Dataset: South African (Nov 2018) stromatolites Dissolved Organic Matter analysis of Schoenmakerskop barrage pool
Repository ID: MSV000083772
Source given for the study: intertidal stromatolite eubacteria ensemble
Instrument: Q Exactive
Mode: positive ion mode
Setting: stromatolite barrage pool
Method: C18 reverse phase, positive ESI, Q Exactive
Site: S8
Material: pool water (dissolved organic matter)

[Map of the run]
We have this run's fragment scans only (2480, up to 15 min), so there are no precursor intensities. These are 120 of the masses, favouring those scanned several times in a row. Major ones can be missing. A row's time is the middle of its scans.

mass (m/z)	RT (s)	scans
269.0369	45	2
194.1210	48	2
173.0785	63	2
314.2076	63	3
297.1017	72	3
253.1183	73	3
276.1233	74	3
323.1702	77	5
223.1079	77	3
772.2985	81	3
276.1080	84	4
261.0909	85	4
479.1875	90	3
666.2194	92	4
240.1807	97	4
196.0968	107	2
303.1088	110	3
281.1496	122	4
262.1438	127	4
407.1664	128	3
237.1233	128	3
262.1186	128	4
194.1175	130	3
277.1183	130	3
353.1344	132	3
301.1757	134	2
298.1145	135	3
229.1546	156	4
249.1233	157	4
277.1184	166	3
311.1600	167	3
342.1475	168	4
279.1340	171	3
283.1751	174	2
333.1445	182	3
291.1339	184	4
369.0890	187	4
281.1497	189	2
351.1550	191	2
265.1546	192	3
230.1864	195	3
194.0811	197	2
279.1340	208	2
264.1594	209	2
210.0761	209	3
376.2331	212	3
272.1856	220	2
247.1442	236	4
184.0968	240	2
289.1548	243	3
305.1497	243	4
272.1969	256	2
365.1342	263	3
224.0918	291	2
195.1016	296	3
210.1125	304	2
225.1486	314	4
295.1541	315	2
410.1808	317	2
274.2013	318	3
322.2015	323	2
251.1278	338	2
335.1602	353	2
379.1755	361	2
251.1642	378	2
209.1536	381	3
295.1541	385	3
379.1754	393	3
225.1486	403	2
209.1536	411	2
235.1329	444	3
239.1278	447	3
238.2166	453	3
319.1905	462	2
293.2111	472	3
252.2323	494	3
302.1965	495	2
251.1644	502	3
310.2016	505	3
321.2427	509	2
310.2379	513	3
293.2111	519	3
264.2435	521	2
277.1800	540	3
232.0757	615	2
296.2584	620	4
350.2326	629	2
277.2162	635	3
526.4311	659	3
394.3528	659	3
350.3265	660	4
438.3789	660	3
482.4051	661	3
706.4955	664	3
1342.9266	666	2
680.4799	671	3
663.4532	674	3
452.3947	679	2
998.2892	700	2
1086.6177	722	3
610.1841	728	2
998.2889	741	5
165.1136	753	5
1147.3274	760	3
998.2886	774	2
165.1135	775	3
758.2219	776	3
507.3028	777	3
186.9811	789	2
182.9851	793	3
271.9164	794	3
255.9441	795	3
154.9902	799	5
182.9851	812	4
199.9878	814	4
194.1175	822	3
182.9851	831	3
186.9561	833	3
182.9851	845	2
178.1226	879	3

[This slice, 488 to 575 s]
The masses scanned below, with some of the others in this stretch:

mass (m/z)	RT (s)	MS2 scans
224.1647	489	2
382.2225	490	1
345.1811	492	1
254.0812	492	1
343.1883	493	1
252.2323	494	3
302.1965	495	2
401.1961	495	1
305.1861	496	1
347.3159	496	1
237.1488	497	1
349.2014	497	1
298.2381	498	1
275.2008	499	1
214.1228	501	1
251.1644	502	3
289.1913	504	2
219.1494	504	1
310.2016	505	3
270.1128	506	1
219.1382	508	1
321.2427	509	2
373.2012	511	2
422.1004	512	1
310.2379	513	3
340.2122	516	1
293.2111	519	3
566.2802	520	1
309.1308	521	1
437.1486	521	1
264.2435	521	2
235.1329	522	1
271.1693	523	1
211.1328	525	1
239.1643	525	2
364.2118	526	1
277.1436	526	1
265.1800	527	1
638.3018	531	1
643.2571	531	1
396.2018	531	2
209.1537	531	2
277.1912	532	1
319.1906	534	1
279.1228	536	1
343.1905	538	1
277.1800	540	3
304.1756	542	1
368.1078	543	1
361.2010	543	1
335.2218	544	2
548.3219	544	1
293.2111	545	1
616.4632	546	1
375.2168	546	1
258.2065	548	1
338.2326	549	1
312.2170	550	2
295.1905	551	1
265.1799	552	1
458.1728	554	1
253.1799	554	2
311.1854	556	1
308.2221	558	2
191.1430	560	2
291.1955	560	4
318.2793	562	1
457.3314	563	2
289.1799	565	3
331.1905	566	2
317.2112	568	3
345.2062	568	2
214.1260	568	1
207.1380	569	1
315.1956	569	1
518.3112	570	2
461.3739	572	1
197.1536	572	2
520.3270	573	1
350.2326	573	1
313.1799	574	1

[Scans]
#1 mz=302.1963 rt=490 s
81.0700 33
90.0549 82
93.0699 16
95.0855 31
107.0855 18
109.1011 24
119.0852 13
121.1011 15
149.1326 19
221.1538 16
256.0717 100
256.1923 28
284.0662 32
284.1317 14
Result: Peaks explained: 109.1011 C8H13+, 95.0855 C7H11+, 90.0549 C3H8NO2+, 81.0700 C6H9+. Likely formula C15H27NO5 ([M+H]+, ion C15H28NO5+).

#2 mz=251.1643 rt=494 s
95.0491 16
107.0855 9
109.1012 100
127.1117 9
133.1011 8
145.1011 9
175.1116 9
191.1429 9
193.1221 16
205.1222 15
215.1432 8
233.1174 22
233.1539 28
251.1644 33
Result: Assigned ions: 233.1539 C15H21O2+, 205.1222 C13H17O2+, 193.1221 C12H17O2+, 127.1117 C8H15O+, 109.1012 C8H13+, 95.0491 C6H7O+. Ion formula C15H23O3+; adduct and structure open.

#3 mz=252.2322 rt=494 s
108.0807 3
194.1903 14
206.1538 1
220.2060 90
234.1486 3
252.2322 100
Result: Peaks explained: 220.2060 C15H26N+, 194.1903 C13H24N+. Ion formula C16H30NO+; adduct and structure open.

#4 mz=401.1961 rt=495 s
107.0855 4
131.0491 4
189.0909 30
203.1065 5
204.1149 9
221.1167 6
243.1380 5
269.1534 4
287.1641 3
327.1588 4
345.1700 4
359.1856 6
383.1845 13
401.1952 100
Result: Fragments: 383.1845 C23H27O5+, 359.1856 C21H27O5+, 189.0909 C12H13O2+. Ion formula C23H29O6+; adduct and structure open.

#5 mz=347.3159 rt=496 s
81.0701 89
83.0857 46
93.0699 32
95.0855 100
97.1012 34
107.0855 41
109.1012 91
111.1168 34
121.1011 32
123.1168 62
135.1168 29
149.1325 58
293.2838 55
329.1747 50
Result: Ion formula C20H43O4+; adduct and structure open. This ion alone may not settle the call.

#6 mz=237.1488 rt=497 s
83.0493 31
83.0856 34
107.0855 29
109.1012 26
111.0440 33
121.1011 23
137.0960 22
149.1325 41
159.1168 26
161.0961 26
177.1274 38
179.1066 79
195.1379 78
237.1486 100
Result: Assigned ions: 195.1379 C12H19O2+, 179.1066 C11H15O2+, 177.1274 C12H17O+, 149.1325 C11H17+. Ion formula C14H21O3+; adduct and structure open.

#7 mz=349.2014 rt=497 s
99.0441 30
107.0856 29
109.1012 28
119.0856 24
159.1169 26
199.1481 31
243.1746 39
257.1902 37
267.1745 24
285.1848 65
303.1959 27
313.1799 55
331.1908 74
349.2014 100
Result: Peaks explained: 331.1908 C20H27O4+, 285.1848 C19H25O2+. Likely formula C20H28O5 ([M+H]+, ion C20H29O5+). Likely class: Prenol lipids.

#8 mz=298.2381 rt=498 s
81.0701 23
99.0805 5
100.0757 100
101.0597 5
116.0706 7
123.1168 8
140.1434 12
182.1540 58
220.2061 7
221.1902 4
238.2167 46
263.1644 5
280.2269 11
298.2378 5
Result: Fragments: 280.2269 C17H30NO2+, 238.2167 C15H28NO+, 182.1540 C11H20NO+, 140.1434 C9H18N+, 100.0757 C5H10NO+, 81.0701 C6H9+. Ion formula C17H32NO3+; adduct and structure open.

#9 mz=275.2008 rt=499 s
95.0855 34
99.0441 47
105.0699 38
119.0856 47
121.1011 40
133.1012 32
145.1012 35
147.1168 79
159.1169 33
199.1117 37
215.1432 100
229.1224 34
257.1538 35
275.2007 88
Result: Ion formula C18H27O2+; adduct and structure open.

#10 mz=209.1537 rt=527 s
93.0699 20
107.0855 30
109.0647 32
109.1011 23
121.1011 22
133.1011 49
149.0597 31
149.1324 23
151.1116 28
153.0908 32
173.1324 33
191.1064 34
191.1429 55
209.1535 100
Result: Mass differences fit H2O to 191.1429, 2 H2O to 173.1324, C4H8 to 153.0908, C2H4O2 to 149.1324. Peaks explained: 191.1429 C13H19O+, 173.1324 C13H17+, 153.0908 C9H13O2+. Likely formula C13H20O2 ([M+H]+, ion C13H21O2+).
Ranked candidates for C13H20O2 [M+H]+:
CC(=O)C=CC12OC1(C)CCCC2(C)C: 14%
none of these: 86%

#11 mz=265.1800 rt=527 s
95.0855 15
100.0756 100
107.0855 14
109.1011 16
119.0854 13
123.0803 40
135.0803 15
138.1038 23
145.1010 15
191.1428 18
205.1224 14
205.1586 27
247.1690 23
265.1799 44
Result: Mass differences fit H2O to 247.1690, C2H4O2 to 205.1586. Fragments: 205.1586 C14H21O+, 123.0803 C8H11O+. Ion formula C16H25O3+; adduct and structure open.

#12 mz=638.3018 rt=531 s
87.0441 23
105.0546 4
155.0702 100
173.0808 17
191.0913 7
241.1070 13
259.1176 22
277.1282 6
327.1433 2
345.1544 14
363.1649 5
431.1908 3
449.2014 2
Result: Assigned ions: 155.0702 C8H11O3+, 87.0441 C4H7O2+. Likely CC(O)CC(=O)OC(C)CC(=O)OC(C)CC(=O)OC(C)CC(=O)OC(C)CC(=O)OC(C)CC(=O)OC(C)CC(=O)O (C28H44O15, [M+NH4]+). Likely class: Carboxylic acids and derivatives.
Ranked candidates for C28H44O15 [M+NH4]+:
CC(O)CC(=O)OC(C)CC(=O)OC(C)CC(=O)OC(C)CC(=O)OC(C)CC(=O)OC(C)CC(=O)OC(C)CC(=O)O: 75%
none of these: 25%

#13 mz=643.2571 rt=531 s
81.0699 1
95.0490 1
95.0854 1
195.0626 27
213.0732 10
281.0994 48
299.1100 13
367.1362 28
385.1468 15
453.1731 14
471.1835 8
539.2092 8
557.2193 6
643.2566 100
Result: Elutes with scan 12, and the two masses fit one molecule, C28H44O15, as [M+NH4]+ there and [M+Na]+ here. Fragments: 385.1468 C16H26NaO9+, 367.1362 C16H24NaO8+, 281.0994 C12H18NaO6+, 195.0626 C8H12NaO4+. Likely CC(O)CC(=O)OC(C)CC(=O)OC(C)CC(=O)OC(C)CC(=O)OC(C)CC(=O)OC(C)CC(=O)OC(C)CC(=O)O (C28H44O15, [M+Na]+). Likely class: Carboxylic acids and derivatives.
Ranked candidates for C28H44O15 [M+Na]+:
CC(O)CC(=O)OC(C)CC(=O)OC(C)CC(=O)OC(C)CC(=O)OC(C)CC(=O)OC(C)CC(=O)OC(C)CC(=O)O: 79%
none of these: 21%

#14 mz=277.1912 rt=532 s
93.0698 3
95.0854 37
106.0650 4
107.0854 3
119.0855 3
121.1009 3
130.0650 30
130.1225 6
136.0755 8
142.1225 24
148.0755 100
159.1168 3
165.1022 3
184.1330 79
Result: Assigned ions: 184.1330 C10H18NO2+, 148.0755 C9H10NO+. Likely formula C16H24N2O2 ([M+H]+, ion C16H25N2O2+).

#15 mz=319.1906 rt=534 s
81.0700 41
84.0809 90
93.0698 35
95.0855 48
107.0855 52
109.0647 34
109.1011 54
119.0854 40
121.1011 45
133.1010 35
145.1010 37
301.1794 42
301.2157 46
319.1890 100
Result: Mass differences fit H2O to 301.1794. Small ions: 109.1011 C8H13+, 107.0855 C8H11+, 95.0855 C7H11+, 84.0809 C5H10N+, 81.0700 C6H9+. No formula scored well. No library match.

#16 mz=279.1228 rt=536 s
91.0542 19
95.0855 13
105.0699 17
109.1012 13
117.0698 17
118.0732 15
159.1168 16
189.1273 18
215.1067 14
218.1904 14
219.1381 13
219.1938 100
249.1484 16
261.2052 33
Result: Mass differences fit CH2O2 + H2O to 215.1067, C6H10O5 to 117.0698. Small ions: 159.1168 C12H15+, 117.0698 C9H9+, 109.1012 C8H13+, 105.0699 C8H9+, 91.0542 C7H7+. No formula scored well. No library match.

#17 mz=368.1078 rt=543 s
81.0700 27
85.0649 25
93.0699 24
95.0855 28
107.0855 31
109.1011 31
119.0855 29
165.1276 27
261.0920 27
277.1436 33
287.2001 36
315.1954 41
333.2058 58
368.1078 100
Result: Likely formula C16H18FN3O4S ([M+H]+, ion C16H19FN3O4S+). A better scan would help confirm this.
Ranked candidates for C16H18FN3O4S [M+H]+:
CC(C)c1nc(N(C)S(C)(=O)=O)nc(-c2ccc(F)cc2)c1C(=O)O: 20%
none of these: 80%

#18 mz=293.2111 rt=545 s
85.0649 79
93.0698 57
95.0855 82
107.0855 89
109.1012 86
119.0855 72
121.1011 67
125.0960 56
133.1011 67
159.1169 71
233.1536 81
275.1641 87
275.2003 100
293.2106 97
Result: Mass differences fit H2O to 275.2003. Likely formula C18H28O3 ([M+H]+, ion C18H29O3+).

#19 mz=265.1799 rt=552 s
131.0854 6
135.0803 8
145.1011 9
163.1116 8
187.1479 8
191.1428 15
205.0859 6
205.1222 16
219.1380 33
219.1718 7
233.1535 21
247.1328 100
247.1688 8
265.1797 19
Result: Mass differences fit CH4O to 233.1535, C2H6O to 219.1380. Assigned ions: 233.1535 C15H21O2+, 219.1380 C14H19O2+, 205.1222 C13H17O2+, 191.1428 C13H19O+. Ion formula C16H25O3+; adduct and structure open.

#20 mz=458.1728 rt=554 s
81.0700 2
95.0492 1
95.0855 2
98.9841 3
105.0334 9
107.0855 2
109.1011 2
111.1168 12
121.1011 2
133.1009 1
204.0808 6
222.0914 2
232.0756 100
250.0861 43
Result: Small ions: 111.1168 C8H15+. Tentative formulas, best first: C24H29NO6P+, score 0.34. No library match.

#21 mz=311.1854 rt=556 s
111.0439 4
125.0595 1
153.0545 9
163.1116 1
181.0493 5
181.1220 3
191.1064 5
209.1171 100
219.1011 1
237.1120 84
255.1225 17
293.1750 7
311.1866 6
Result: Mass differences fit C4H8 to 255.1225. Fragments: 293.1750 C17H25O4+, 255.1225 C13H19O5+, 237.1120 C13H17O4+, 209.1171 C12H17O3+, 191.1064 C12H15O2+, 153.0545 C8H9O3+. Likely formula C17H26O5 ([M+H]+, ion C17H27O5+).

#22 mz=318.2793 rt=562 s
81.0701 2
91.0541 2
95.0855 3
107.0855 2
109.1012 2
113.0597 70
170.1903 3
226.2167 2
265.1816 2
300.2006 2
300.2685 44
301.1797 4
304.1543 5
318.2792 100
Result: Mass differences fit H2O to 300.2685. Ion formula C21H36NO+; adduct and structure open.

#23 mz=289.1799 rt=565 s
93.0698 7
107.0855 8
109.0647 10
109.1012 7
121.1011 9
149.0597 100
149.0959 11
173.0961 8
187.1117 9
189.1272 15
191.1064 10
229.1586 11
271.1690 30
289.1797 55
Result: Assigned ions: 271.1690 C18H23O2+, 229.1586 C16H21O+, 189.1272 C13H17O+, 149.0597 C9H9O2+. Ion formula C18H25O3+; adduct and structure open.

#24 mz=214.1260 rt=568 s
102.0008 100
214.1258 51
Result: Likely Octhilinone, CCCCCCCCn1sccc1=O (C11H19NOS, [M+H]+). A better scan would help confirm this.
Ranked candidates for C11H19NOS [M+H]+:
Octhilinone, CCCCCCCCn1sccc1=O: 86%
none of these: 14%

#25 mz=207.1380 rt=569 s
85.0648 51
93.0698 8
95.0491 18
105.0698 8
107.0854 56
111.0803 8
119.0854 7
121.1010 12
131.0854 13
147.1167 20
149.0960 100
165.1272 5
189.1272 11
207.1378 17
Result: Fragment formulas: 149.0960 C10H13O+, 147.1167 C11H15+, 131.0854 C10H11+, 107.0854 C8H11+, 95.0491 C6H7O+, 85.0648 C5H9O+. Ion formula C13H19O2+; adduct and structure open.

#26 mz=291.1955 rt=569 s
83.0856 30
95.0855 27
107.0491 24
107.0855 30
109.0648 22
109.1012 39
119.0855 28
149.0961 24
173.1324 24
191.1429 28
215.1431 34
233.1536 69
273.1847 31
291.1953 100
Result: Assigned product ions: 273.1847 C18H25O2+, 233.1536 C15H21O2+, 215.1431 C15H19O+, 109.1012 C8H13+, 107.0855 C8H11+, 83.0856 C6H11+. Ion formula C18H27O3+; adduct and structure open.

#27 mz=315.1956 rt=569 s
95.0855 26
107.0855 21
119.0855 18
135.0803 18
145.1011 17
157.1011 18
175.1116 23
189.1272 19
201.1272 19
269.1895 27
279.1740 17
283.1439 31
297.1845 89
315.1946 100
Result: Ion formula C20H27O3+; adduct and structure open.

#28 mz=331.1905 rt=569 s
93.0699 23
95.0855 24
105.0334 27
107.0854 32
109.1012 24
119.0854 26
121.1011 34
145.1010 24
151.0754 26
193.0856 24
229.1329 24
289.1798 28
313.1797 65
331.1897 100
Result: Ion formula C20H27O4+; adduct and structure open.

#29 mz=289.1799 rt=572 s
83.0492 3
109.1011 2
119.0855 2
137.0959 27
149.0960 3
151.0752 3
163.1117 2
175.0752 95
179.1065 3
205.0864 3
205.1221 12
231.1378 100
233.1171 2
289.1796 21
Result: Assigned product ions: 231.1378 C15H19O2+, 175.0752 C11H11O2+. Ion formula C18H25O3+; adduct and structure open.

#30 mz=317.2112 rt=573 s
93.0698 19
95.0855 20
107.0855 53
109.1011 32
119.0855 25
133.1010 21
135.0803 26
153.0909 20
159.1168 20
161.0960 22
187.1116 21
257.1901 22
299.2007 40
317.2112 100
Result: Fragment formulas: 299.2007 C20H27O2+, 107.0855 C8H11+. Likely formula C20H28O3 ([M+H]+, ion C20H29O3+).

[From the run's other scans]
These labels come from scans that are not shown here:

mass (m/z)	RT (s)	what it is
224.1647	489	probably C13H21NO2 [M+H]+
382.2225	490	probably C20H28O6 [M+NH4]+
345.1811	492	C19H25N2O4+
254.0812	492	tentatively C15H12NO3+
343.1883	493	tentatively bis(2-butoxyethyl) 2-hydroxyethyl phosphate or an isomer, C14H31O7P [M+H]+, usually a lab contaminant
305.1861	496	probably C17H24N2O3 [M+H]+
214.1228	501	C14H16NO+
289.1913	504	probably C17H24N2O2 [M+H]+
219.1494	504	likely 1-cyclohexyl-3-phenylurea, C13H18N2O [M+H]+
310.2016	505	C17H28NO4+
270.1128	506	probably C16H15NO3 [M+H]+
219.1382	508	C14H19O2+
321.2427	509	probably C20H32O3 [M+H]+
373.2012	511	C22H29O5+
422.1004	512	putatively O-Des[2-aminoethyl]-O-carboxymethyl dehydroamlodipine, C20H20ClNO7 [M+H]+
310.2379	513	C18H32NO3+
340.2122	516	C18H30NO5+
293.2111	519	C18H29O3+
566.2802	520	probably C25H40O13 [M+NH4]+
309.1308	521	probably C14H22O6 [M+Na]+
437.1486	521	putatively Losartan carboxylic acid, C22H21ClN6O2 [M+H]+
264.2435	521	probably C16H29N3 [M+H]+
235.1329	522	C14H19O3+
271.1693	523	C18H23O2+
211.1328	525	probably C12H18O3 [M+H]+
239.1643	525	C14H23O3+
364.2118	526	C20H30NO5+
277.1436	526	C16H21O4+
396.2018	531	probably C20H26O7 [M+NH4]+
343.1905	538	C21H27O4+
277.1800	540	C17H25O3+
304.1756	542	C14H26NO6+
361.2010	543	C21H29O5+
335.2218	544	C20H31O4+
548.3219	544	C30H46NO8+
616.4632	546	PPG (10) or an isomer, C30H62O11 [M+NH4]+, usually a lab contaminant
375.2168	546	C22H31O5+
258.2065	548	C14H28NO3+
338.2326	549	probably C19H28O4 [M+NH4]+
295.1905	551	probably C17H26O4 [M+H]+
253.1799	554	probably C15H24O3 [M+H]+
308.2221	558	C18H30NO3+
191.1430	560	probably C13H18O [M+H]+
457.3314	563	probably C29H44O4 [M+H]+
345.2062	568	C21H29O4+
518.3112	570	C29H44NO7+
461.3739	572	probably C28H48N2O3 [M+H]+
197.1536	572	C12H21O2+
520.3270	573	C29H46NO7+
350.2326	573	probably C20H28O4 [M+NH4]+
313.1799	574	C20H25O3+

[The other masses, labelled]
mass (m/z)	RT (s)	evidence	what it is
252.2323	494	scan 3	C16H30NO+
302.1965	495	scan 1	probably C15H27NO5 [M+H]+
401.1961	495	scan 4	C23H29O6+
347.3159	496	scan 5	probably C20H43O4+
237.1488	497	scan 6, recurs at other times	C14H21O3+ (perhaps background, or a peak's tail)
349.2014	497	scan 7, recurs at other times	probably C20H28O5 [M+H]+ (perhaps background, or a peak's tail)
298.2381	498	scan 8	C17H32NO3+
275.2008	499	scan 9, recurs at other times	C18H27O2+ (perhaps background, or a peak's tail)
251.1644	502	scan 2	C15H23O3+
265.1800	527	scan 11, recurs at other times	C16H25O3+ (perhaps background, or a peak's tail)
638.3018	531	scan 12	likely CC(O)CC(=O)OC(C)CC(=O)OC(C)CC(=O)OC(C)CC(=O)OC(C)CC(=O)OC(C)CC(=O)OC(C)CC(=O)O, C28H44O15 [M+NH4]+, usually a lab contaminant
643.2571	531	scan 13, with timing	probably [M+Na]+ of the molecule that gives 638.3018 (C28H44O15), usually a lab contaminant
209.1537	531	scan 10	probably C13H20O2 [M+H]+
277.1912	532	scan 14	probably C16H24N2O2 [M+H]+
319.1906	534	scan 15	not assigned
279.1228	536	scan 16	not assigned
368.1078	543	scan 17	probably C16H18FN3O4S [M+H]+
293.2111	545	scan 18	probably C18H28O3 [M+H]+
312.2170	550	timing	probably [M+NH4]+ of the molecule that gives 295.1905 (C17H26O4)
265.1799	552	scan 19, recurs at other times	probably C16H25O3+ (perhaps background, or a peak's tail)
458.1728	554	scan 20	not assigned
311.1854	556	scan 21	probably C17H26O5 [M+H]+
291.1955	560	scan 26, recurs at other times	C18H27O3+ (perhaps background, or a peak's tail)
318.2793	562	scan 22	probably C21H36NO+
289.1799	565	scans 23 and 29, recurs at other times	C18H25O3+ (perhaps background, or a peak's tail)
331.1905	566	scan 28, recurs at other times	C20H27O4+ (perhaps background, or a peak's tail)
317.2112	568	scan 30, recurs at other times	probably C20H28O3 [M+H]+ (perhaps background, or a peak's tail)
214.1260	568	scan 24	likely Octhilinone, C11H19NOS [M+H]+, usually a lab contaminant
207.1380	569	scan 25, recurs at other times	C13H19O2+ (perhaps background, or a peak's tail)
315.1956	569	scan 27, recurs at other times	C20H27O3+ (perhaps background, or a peak's tail)

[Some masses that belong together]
- At 531 s, 2 masses probably come from one molecule, likely CC(O)CC(=O)OC(C)CC(=O)OC(C)CC(=O)OC(C)CC(=O)OC(C)CC(=O)OC(C)CC(=O)OC(C)CC(=O)O (C28H44O15), usually a lab contaminant: 638.3018 [M+NH4]+ and 643.2571 [M+Na]+.
- At 551 s, 2 masses probably come from one molecule, C17H26O4: 295.1905 [M+H]+ and 312.2170 [M+NH4]+.